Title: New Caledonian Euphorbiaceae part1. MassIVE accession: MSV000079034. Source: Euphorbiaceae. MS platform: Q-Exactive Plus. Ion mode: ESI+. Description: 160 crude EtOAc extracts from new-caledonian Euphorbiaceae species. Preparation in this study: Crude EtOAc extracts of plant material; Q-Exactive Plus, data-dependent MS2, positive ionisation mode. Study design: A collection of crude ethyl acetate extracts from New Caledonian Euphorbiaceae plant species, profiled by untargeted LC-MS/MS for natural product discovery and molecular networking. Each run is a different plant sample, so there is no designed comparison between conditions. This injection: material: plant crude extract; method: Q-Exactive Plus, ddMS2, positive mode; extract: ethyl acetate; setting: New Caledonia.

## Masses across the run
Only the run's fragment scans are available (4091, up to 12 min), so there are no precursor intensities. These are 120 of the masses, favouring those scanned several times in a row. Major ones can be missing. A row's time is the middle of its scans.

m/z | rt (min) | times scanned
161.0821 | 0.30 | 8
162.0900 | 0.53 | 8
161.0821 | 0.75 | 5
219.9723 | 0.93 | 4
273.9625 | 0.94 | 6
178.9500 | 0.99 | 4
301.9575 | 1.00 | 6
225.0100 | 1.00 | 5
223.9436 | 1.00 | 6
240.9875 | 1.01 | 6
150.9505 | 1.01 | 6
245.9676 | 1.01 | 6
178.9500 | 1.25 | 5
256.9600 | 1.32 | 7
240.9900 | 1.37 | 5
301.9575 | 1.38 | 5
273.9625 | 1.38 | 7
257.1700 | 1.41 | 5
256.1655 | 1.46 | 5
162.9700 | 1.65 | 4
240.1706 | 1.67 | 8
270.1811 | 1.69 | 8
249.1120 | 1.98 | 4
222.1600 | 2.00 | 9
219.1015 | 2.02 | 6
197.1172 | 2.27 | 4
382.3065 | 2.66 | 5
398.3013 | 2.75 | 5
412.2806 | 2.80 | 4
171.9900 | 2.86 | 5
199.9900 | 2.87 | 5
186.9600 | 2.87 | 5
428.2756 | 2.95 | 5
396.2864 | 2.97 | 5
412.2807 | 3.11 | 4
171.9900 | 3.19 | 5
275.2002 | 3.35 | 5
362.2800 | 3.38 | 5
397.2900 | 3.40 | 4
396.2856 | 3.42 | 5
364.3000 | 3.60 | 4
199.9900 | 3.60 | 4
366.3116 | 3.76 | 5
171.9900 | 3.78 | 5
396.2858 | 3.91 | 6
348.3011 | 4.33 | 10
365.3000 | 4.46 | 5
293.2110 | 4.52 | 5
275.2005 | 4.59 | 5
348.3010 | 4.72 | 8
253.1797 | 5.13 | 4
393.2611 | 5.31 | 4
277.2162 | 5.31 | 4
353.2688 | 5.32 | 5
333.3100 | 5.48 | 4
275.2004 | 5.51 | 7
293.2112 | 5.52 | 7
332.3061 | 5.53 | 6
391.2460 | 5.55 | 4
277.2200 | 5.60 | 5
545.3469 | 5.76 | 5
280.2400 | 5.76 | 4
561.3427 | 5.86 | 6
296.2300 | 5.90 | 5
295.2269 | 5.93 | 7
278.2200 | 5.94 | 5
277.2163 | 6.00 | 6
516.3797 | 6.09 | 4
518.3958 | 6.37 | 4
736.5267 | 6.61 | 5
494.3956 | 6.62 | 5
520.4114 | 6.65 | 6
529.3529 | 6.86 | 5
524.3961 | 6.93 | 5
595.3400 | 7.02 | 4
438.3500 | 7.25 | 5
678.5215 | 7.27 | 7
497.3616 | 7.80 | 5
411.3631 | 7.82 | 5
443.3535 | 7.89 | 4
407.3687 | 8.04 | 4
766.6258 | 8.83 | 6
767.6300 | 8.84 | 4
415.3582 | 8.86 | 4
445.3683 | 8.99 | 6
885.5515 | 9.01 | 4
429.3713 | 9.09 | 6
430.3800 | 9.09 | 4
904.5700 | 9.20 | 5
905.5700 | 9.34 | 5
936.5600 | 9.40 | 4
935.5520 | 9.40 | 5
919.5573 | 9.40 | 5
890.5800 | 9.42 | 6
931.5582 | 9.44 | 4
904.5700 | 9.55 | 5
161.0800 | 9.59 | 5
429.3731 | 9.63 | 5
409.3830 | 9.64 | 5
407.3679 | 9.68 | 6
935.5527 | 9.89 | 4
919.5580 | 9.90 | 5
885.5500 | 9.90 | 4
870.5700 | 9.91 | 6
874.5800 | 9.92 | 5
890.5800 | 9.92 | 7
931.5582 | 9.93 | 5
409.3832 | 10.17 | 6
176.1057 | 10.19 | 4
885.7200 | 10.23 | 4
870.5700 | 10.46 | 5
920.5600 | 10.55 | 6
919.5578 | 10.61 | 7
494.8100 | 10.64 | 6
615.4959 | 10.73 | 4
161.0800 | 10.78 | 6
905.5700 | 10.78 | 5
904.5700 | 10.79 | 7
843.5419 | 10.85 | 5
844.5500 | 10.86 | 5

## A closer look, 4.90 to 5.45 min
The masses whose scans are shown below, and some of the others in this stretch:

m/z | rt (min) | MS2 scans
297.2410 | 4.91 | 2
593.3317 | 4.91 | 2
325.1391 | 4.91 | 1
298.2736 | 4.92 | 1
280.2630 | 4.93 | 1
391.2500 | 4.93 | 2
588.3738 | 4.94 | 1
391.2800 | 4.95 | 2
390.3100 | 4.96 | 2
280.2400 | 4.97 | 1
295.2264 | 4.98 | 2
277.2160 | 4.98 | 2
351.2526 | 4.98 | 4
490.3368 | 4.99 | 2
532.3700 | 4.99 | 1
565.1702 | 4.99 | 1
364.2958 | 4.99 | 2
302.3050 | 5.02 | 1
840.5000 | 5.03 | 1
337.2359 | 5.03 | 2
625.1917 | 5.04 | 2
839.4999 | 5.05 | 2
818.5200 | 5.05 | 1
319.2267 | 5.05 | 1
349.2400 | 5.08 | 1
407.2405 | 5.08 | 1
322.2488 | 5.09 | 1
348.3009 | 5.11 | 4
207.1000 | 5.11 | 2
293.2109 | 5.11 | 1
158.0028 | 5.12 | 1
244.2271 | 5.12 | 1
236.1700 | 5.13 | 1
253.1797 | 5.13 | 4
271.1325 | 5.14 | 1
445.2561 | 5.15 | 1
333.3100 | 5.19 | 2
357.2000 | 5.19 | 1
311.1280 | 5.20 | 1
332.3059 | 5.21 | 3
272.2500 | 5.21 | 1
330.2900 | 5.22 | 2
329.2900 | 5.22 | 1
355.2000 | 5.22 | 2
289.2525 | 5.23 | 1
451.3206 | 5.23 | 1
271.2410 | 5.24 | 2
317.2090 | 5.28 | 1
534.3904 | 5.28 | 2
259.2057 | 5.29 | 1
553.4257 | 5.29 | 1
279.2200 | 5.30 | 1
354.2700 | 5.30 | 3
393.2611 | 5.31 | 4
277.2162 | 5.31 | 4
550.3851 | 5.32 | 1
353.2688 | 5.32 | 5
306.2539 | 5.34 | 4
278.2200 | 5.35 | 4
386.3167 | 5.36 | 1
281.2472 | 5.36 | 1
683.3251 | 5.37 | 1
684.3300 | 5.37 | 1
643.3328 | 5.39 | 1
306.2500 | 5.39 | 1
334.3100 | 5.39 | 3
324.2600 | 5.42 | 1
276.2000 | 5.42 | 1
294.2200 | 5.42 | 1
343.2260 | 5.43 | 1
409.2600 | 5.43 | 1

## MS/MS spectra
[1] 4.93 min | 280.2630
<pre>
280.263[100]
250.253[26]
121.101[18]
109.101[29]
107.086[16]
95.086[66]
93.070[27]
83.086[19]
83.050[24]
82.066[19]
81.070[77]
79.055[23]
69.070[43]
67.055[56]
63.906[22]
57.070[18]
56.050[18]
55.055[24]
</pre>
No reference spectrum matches. Formula: undetermined. Low-mass fragments fit 109.101 C8H13+, 107.086 C8H11+, 95.086 C7H11+, 93.070 C7H9+, 83.086 C6H11+, 83.050 C5H7O+, 82.066 C5H8N+, 81.070 C6H9+, 79.055 C6H7+, 69.070 C5H9+, 67.055 C5H7+, 57.070 C4H9+, 56.050 C3H6N+, 55.055 C4H7+.

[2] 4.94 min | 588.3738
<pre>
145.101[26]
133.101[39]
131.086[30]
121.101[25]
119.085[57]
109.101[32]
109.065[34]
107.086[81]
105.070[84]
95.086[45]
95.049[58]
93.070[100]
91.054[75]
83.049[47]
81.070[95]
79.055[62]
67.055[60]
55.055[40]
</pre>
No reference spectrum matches. Formula: undetermined. Low-mass fragments fit 145.101 C11H13+, 131.086 C10H11+, 119.085 C9H11+, 109.101 C8H13+, 109.065 C7H9O+, 107.086 C8H11+, 105.070 C8H9+, 95.086 C7H11+, 95.049 C6H7O+, 93.070 C7H9+, 91.054 C7H7+, 83.049 C5H7O+, 81.070 C6H9+, 79.055 C6H7+, 67.055 C5H7+, 55.055 C4H7+. Commonly read as 91.054 (benzyl or tropylium), though other structures fit.

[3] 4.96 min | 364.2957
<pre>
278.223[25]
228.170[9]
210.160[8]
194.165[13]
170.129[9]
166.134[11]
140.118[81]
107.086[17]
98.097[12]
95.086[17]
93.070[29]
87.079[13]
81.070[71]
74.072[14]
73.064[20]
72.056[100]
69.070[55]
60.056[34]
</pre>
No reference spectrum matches. Formula: undetermined. Low-mass fragments fit 170.129 C8H16N3O+, 166.134 C9H16N3+, 140.118 C7H14N3+, 107.086 C8H11+, 98.097 C6H12N+, 95.086 C7H11+, 93.070 C7H9+, 81.070 C6H9+, 74.072 C2H8N3+, 69.070 C5H9+.

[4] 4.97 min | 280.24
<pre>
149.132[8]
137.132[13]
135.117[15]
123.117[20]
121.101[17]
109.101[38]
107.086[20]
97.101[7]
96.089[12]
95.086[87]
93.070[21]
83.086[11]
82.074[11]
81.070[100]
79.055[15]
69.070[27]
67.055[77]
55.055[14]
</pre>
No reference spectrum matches. Formula: undetermined. Low-mass fragments fit 149.132 C11H17+, 137.132 C10H17+, 123.117 C9H15+, 109.101 C8H13+, 107.086 C8H11+, 97.101 C7H13+, 95.086 C7H11+, 93.070 C7H9+, 83.086 C6H11+, 81.070 C6H9+, 79.055 C6H7+, 69.070 C5H9+, 67.055 C5H7+, 55.055 C4H7+.

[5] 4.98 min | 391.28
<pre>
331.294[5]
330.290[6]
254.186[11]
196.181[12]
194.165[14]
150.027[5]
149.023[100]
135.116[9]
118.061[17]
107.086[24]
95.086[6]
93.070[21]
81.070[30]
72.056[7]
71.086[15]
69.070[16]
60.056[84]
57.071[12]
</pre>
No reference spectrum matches. Formula: undetermined. Low-mass fragments fit 107.086 C8H11+, 95.086 C7H11+, 93.070 C7H9+, 81.070 C6H9+, 71.086 C5H11+, 69.070 C5H9+, 57.071 C4H9+.

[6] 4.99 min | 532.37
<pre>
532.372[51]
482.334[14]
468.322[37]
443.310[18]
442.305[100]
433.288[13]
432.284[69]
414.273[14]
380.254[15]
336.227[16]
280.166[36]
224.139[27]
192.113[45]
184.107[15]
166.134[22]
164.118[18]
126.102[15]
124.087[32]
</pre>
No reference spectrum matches. Formula: undetermined. Low-mass fragments fit 166.134 C9H16N3+, 164.118 C9H14N3+, 126.102 C6H12N3+, 124.087 C6H10N3+.

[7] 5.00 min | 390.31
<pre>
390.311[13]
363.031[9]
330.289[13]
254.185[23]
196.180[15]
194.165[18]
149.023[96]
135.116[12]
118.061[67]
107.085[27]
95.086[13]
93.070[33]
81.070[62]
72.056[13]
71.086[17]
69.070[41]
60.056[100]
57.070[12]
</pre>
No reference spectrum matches. Formula: undetermined. Low-mass fragments fit 107.085 C8H11+, 95.086 C7H11+, 93.070 C7H9+, 81.070 C6H9+, 71.086 C5H11+, 69.070 C5H9+, 57.070 C4H9+.

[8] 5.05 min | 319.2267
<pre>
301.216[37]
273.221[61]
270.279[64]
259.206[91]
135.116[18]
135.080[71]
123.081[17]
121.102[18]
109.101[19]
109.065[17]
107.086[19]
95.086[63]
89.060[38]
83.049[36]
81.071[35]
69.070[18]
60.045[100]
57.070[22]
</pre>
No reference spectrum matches. Formula: undetermined. Low-mass fragments fit 123.081 C8H11O+, 109.101 C8H13+, 109.065 C7H9O+, 107.086 C8H11+, 95.086 C7H11+, 89.060 C4H9O2+, 83.049 C5H7O+, 69.070 C5H9+, 60.045 C2H6NO+, 57.070 C4H9+. Commonly read as 89.060 (polyethylene glycol unit), though other structures fit.

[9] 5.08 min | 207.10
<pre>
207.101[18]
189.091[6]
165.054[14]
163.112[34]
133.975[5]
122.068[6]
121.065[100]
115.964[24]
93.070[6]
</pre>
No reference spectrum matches. Formula: undetermined. Low-mass fragments fit 121.065 C8H9O+, 93.070 C7H9+.

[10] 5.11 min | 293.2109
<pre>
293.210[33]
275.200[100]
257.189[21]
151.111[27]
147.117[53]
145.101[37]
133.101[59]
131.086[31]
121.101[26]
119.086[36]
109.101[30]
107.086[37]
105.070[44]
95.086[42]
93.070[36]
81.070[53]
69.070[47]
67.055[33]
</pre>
C18H32O5, seen as [M+H-2H2O]+: FA 18:2;O3. Compound class: fatty acid.
Peak assignments: 67.055 = C5H7+; 69.070 = C5H9+; 81.070 = C6H9+; 93.070 = C7H9+; 95.086 = C7H11+; 105.070 = C8H9+; 107.086 = C8H11+; 109.101 = C8H13+; 119.086 = C9H11+; 131.086 = C10H11+; 145.101 = C11H13+; 147.117 = C11H15+; 151.111 = C10H15O+; 257.189 = C18H25O+ loss of 2 H2O; 275.200 = C18H27O2+ loss of H2O; 293.210 = C18H29O3+ precursor

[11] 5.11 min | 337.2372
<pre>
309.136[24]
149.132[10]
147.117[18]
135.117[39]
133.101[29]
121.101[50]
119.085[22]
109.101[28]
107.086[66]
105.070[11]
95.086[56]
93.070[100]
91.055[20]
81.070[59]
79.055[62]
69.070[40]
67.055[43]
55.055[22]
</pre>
[M+H-H2O]+ of Prostaglandin H1 (C20H34O5); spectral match. CCCCCC(O)C=CC1C2CC(OO2)C1CCCCCCC(=O)O. Class: Fatty Acyls.
Peak assignments: 55.055 = C4H7+; 67.055 = C5H7+; 69.070 = C5H9+; 79.055 = C6H7+; 81.070 = C6H9+; 91.055 = C7H7+; 93.070 = C7H9+; 95.086 = C7H11+; 105.070 = C8H9+; 107.086 = C8H11+; 109.101 = C8H13+; 119.085 = C9H11+; 147.117 = C11H15+; 149.132 = C11H17+

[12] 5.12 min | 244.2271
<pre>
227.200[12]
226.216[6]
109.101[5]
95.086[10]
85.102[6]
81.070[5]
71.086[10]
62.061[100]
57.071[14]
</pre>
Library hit: N-lauroylethanolamine; C14H29NO2; [M+H]+; CCCCCCCCCCCC(=O)NCCO. The spectrum does not place double bonds or branches. (Organic nitrogen compounds / Organonitrogen compounds).
Peak assignments: 57.071 = C4H9+; 62.061 = C2H8NO+; 71.086 = C5H11+; 81.070 = C6H9+; 95.086 = C7H11+; 109.101 = C8H13+; 226.216 = C14H28NO+ loss of H2O; 227.200 = C14H27O2+ loss of NH3

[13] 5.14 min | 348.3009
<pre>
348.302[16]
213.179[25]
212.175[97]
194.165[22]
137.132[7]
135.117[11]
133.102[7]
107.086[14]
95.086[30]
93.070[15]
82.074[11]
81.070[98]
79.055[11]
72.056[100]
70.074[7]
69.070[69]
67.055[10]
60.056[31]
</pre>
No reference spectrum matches. Formula: undetermined. Low-mass fragments fit 137.132 C10H17+, 107.086 C8H11+, 95.086 C7H11+, 93.070 C7H9+, 81.070 C6H9+, 79.055 C6H7+, 69.070 C5H9+, 67.055 C5H7+.

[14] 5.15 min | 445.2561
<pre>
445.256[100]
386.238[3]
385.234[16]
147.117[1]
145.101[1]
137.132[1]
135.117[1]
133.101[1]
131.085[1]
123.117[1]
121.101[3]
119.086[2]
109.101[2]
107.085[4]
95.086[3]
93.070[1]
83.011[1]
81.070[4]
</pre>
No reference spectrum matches. Formula: undetermined. Low-mass fragments fit 147.117 C11H15+, 145.101 C11H13+, 131.085 C10H11+, 123.117 C9H15+, 119.086 C9H11+, 109.101 C8H13+, 107.085 C8H11+, 95.086 C7H11+, 93.070 C7H9+, 81.070 C6H9+.

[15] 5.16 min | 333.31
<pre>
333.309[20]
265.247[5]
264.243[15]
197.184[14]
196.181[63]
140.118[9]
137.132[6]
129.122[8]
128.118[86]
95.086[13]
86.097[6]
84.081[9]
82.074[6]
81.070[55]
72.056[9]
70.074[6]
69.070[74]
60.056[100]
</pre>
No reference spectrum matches. Formula: undetermined. Low-mass fragments fit 128.118 C6H14N3+, 95.086 C7H11+, 86.097 C5H12N+, 84.081 C5H10N+, 81.070 C6H9+, 69.070 C5H9+.

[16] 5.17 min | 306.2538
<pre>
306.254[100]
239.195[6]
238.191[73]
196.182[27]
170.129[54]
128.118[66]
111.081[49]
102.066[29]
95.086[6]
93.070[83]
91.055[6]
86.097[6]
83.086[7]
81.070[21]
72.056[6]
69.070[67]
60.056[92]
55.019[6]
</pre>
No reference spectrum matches. Formula: undetermined. Low-mass fragments fit 170.129 C8H16N3O+, 128.118 C6H14N3+, 111.081 C7H11O+, 102.066 C3H8N3O+, 95.086 C7H11+, 93.070 C7H9+, 91.055 C7H7+, 86.097 C5H12N+, 83.086 C6H11+, 81.070 C6H9+, 69.070 C5H9+, 55.019 C3H3O+.

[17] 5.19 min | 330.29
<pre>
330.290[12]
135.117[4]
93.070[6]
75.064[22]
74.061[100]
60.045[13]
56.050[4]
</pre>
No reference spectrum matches. Formula: undetermined. Low-mass fragments fit 93.070 C7H9+, 74.061 C3H8NO+, 60.045 C2H6NO+.

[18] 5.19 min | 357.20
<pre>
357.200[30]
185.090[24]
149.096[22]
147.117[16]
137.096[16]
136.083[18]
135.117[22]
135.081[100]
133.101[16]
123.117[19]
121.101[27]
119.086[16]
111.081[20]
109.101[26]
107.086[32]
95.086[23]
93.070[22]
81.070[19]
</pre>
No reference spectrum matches. Formula: undetermined. Low-mass fragments fit 149.096 C10H13O+, 147.117 C11H15+, 137.096 C9H13O+, 135.081 C9H11O+, 123.117 C9H15+, 119.086 C9H11+, 111.081 C7H11O+, 109.101 C8H13+, 107.086 C8H11+, 95.086 C7H11+, 93.070 C7H9+, 81.070 C6H9+.

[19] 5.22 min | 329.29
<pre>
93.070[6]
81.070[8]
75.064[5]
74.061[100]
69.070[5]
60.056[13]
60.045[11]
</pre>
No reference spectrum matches. Formula: undetermined. Low-mass fragments fit 93.070 C7H9+, 81.070 C6H9+, 74.061 C3H8NO+, 60.045 C2H6NO+.

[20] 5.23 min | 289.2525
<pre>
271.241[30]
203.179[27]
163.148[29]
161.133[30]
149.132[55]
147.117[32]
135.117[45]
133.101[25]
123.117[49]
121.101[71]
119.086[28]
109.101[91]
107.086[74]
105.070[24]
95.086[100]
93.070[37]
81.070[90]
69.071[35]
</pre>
FA 20:3, C20H34O2, [M+H-H2O]+ (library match). Compound class: fatty acid.
Peak assignments: 69.071 = C5H9+; 81.070 = C6H9+; 93.070 = C7H9+; 95.086 = C7H11+; 105.070 = C8H9+; 107.086 = C8H11+; 109.101 = C8H13+; 119.086 = C9H11+; 123.117 = C9H15+; 147.117 = C11H15+; 149.132 = C11H17+; 161.133 = C12H17+; 163.148 = C12H19+; 271.241 = C20H31+ loss of H2O

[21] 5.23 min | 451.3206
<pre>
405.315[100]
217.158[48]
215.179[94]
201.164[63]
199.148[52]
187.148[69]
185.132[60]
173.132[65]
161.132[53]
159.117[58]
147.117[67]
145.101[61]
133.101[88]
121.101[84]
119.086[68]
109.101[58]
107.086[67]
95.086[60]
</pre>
[M+H]+ of C30H42O3. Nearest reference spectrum Dysolenticin B, CC(C)=CC1C=C(C2CCC3(C)C4=CCC5C(C)(C)C(=O)CCC5(C)C4CCC23C)C(=O)O1; the fit is partial, so an isomer is as likely. Compound class: Lipids and lipid-like molecules / Prenol lipids.
Peak assignments: 107.086 = C8H11+; 119.086 = C9H11+; 145.101 = C11H13+; 147.117 = C11H15+; 159.117 = C12H15+; 161.132 = C12H17+; 173.132 = C13H17+; 185.132 = C14H17+; 187.148 = C14H19+; 199.148 = C15H19+; 201.164 = C15H21+; 215.179 = C16H23+; 217.158 = C15H21O+; 405.315 = C29H41O+ loss of CH2O2

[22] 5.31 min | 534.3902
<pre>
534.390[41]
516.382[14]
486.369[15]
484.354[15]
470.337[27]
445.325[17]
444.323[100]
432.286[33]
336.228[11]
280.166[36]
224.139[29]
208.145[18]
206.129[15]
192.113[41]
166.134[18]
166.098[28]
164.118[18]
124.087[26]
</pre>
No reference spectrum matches. Formula: undetermined. Low-mass fragments fit 166.134 C9H16N3+, 166.098 C8H12N3O+, 164.118 C9H14N3+, 124.087 C6H10N3+.

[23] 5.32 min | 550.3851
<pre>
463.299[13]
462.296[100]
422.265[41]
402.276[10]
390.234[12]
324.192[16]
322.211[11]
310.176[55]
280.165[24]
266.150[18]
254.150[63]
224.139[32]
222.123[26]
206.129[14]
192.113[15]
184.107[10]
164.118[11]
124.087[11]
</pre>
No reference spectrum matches. Formula: undetermined. Low-mass fragments fit 164.118 C9H14N3+, 124.087 C6H10N3+.

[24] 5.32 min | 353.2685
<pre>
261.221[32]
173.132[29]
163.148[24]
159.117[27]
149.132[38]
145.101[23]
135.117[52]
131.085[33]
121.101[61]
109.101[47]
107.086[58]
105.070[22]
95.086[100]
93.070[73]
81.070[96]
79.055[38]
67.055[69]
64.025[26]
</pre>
C21H36O4, seen as [M+H]+: MG 18:3. The chain is known only by its carbons and double bonds. Class: monoacylglycerol.
Peak assignments: 67.055 = C5H7+; 79.055 = C6H7+; 81.070 = C6H9+; 93.070 = C7H9+; 95.086 = C7H11+; 105.070 = C8H9+; 107.086 = C8H11+; 109.101 = C8H13+; 131.085 = C10H11+; 145.101 = C11H13+; 149.132 = C11H17+; 159.117 = C12H15+; 163.148 = C12H19+; 173.132 = C13H17+; 261.221 = C18H29O+ loss of C3H8O3

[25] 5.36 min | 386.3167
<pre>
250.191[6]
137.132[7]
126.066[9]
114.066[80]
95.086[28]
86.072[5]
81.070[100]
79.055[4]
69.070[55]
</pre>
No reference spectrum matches. Formula: undetermined. Low-mass fragments fit 137.132 C10H17+, 126.066 C5H8N3O+, 114.066 C4H8N3O+, 95.086 C7H11+, 81.070 C6H9+, 69.070 C5H9+.

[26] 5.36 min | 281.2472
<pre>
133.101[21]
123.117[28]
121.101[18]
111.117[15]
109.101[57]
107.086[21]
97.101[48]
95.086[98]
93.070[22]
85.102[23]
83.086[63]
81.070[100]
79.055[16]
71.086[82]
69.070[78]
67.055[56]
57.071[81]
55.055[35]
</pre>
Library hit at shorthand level: FA 18:2 | C18H32O2 | [M+H]+. Class: fatty acid.
Peak assignments: 55.055 = C4H7+; 57.071 = C4H9+; 67.055 = C5H7+; 69.070 = C5H9+; 71.086 = C5H11+; 79.055 = C6H7+; 81.070 = C6H9+; 83.086 = C6H11+; 93.070 = C7H9+; 95.086 = C7H11+; 97.101 = C7H13+; 107.086 = C8H11+; 109.101 = C8H13+; 111.117 = C8H15+; 123.117 = C9H15+

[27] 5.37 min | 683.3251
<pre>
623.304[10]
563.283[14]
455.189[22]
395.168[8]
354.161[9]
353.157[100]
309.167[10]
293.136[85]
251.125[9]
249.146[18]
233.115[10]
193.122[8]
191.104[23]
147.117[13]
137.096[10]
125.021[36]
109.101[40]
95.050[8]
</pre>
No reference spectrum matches. Formula: undetermined. Low-mass fragments fit 147.117 C11H15+, 109.101 C8H13+, 95.050 C6H7O+.

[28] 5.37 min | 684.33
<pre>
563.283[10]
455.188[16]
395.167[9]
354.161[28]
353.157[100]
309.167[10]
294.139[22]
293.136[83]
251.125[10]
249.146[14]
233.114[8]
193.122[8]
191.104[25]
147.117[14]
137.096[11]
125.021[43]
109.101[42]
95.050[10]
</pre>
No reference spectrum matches. Formula: undetermined. Low-mass fragments fit 147.117 C11H15+, 137.096 C9H13O+, 109.101 C8H13+, 95.050 C6H7O+.

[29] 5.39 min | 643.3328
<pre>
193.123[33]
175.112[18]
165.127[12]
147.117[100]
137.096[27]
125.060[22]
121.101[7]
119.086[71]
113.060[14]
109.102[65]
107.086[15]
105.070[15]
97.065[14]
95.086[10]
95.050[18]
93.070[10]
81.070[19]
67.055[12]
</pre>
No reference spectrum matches. Formula: undetermined. Low-mass fragments fit 147.117 C11H15+, 137.096 C9H13O+, 125.060 C7H9O2+, 119.086 C9H11+, 113.060 C6H9O2+, 109.102 C8H13+, 107.086 C8H11+, 105.070 C8H9+, 97.065 C6H9O+, 95.086 C7H11+, 95.050 C6H7O+, 93.070 C7H9+, 81.070 C6H9+, 67.055 C5H7+.

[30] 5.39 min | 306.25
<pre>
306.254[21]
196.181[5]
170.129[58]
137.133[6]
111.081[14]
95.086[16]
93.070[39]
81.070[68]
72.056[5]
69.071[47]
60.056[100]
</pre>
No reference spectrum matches. Formula: undetermined. Low-mass fragments fit 170.129 C8H16N3O+, 137.133 C10H17+, 111.081 C7H11O+, 95.086 C7H11+, 93.070 C7H9+, 81.070 C6H9+, 69.071 C5H9+.

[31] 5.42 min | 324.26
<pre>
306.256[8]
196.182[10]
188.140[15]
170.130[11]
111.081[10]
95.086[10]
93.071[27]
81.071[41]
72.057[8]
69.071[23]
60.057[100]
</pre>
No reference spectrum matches. Formula: undetermined. Low-mass fragments fit 111.081 C7H11O+, 95.086 C7H11+, 93.071 C7H9+.

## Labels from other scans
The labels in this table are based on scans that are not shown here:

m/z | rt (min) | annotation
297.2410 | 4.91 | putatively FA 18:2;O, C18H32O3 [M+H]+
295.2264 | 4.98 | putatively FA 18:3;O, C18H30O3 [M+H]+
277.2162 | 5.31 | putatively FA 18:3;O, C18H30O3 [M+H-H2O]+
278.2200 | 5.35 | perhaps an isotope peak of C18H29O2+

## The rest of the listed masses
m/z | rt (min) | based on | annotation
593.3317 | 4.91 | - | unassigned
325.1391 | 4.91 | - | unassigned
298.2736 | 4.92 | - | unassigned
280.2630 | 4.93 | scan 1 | unassigned
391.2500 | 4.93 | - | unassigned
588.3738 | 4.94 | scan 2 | unassigned
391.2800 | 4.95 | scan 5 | unassigned
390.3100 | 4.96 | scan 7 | unassigned
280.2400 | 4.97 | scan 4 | unassigned
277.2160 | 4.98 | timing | probably [M+H-H2O]+ of the molecule that gives 295.2264 (putatively FA 18:3;O)
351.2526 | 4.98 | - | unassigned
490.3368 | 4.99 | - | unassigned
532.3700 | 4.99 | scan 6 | unassigned
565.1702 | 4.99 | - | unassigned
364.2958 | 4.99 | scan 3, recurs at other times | unassigned (perhaps background, or a peak's tail)
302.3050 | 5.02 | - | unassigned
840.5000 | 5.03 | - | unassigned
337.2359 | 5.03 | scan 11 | putatively Prostaglandin H1, C20H34O5 [M+H-H2O]+
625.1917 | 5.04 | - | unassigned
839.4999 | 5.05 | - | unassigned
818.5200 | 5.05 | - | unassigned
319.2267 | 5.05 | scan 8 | unassigned
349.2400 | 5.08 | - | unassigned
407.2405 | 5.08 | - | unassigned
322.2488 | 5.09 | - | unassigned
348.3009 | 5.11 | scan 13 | unassigned
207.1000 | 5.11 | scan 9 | unassigned
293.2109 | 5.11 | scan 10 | putatively FA 18:2;O3, C18H32O5 [M+H-2H2O]+
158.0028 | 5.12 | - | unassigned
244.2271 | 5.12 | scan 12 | putatively N-lauroylethanolamine or an isomer, C14H29NO2 [M+H]+
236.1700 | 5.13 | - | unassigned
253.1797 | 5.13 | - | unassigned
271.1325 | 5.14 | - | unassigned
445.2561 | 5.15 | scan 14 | unassigned
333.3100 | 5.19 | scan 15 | unassigned
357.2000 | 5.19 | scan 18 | unassigned
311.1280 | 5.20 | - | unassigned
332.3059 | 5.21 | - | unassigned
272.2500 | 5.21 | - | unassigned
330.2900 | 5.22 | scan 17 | unassigned
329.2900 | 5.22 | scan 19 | unassigned
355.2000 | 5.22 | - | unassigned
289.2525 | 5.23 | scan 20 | putatively FA 20:3, C20H34O2 [M+H-H2O]+
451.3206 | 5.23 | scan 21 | tentatively Dysolenticin B or an isomer, C30H42O3 [M+H]+
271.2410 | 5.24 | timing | probably [M+H-2H2O]+ of the molecule that gives 289.2525 (putatively FA 20:3)
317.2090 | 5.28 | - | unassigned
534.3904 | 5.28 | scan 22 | unassigned
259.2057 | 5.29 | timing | probably [M+H-2H2O]+ of the molecule that gives 277.2162 (putatively FA 18:3;O)
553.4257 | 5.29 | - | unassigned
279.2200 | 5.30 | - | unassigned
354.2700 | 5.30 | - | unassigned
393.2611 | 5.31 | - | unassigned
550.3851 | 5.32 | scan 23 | unassigned
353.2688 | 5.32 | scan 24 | putatively MG 18:3, C21H36O4 [M+H]+
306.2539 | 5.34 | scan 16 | unassigned
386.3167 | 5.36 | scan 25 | unassigned
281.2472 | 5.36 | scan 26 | putatively FA 18:2, C18H32O2 [M+H]+
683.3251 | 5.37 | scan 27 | unassigned
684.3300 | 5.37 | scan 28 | unassigned
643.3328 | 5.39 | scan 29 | unassigned
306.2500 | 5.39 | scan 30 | unassigned
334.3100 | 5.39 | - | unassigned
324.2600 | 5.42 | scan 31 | unassigned
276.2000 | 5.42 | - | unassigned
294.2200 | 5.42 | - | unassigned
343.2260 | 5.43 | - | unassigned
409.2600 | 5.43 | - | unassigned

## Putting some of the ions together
- At 4.98 min, 2 masses probably come from one molecule, putatively FA 18:3;O (C18H30O3): 295.2264 [M+H]+ and 277.2160 [M+H-H2O]+.
- At 5.23 min, 2 masses probably come from one molecule, putatively FA 20:3 (C20H34O2): 289.2525 [M+H-H2O]+ and 271.2410 [M+H-2H2O]+.
- At 5.31 min, 2 masses probably come from one molecule, putatively FA 18:3;O (C18H30O3): 277.2162 [M+H-H2O]+ and 259.2057 [M+H-2H2O]+.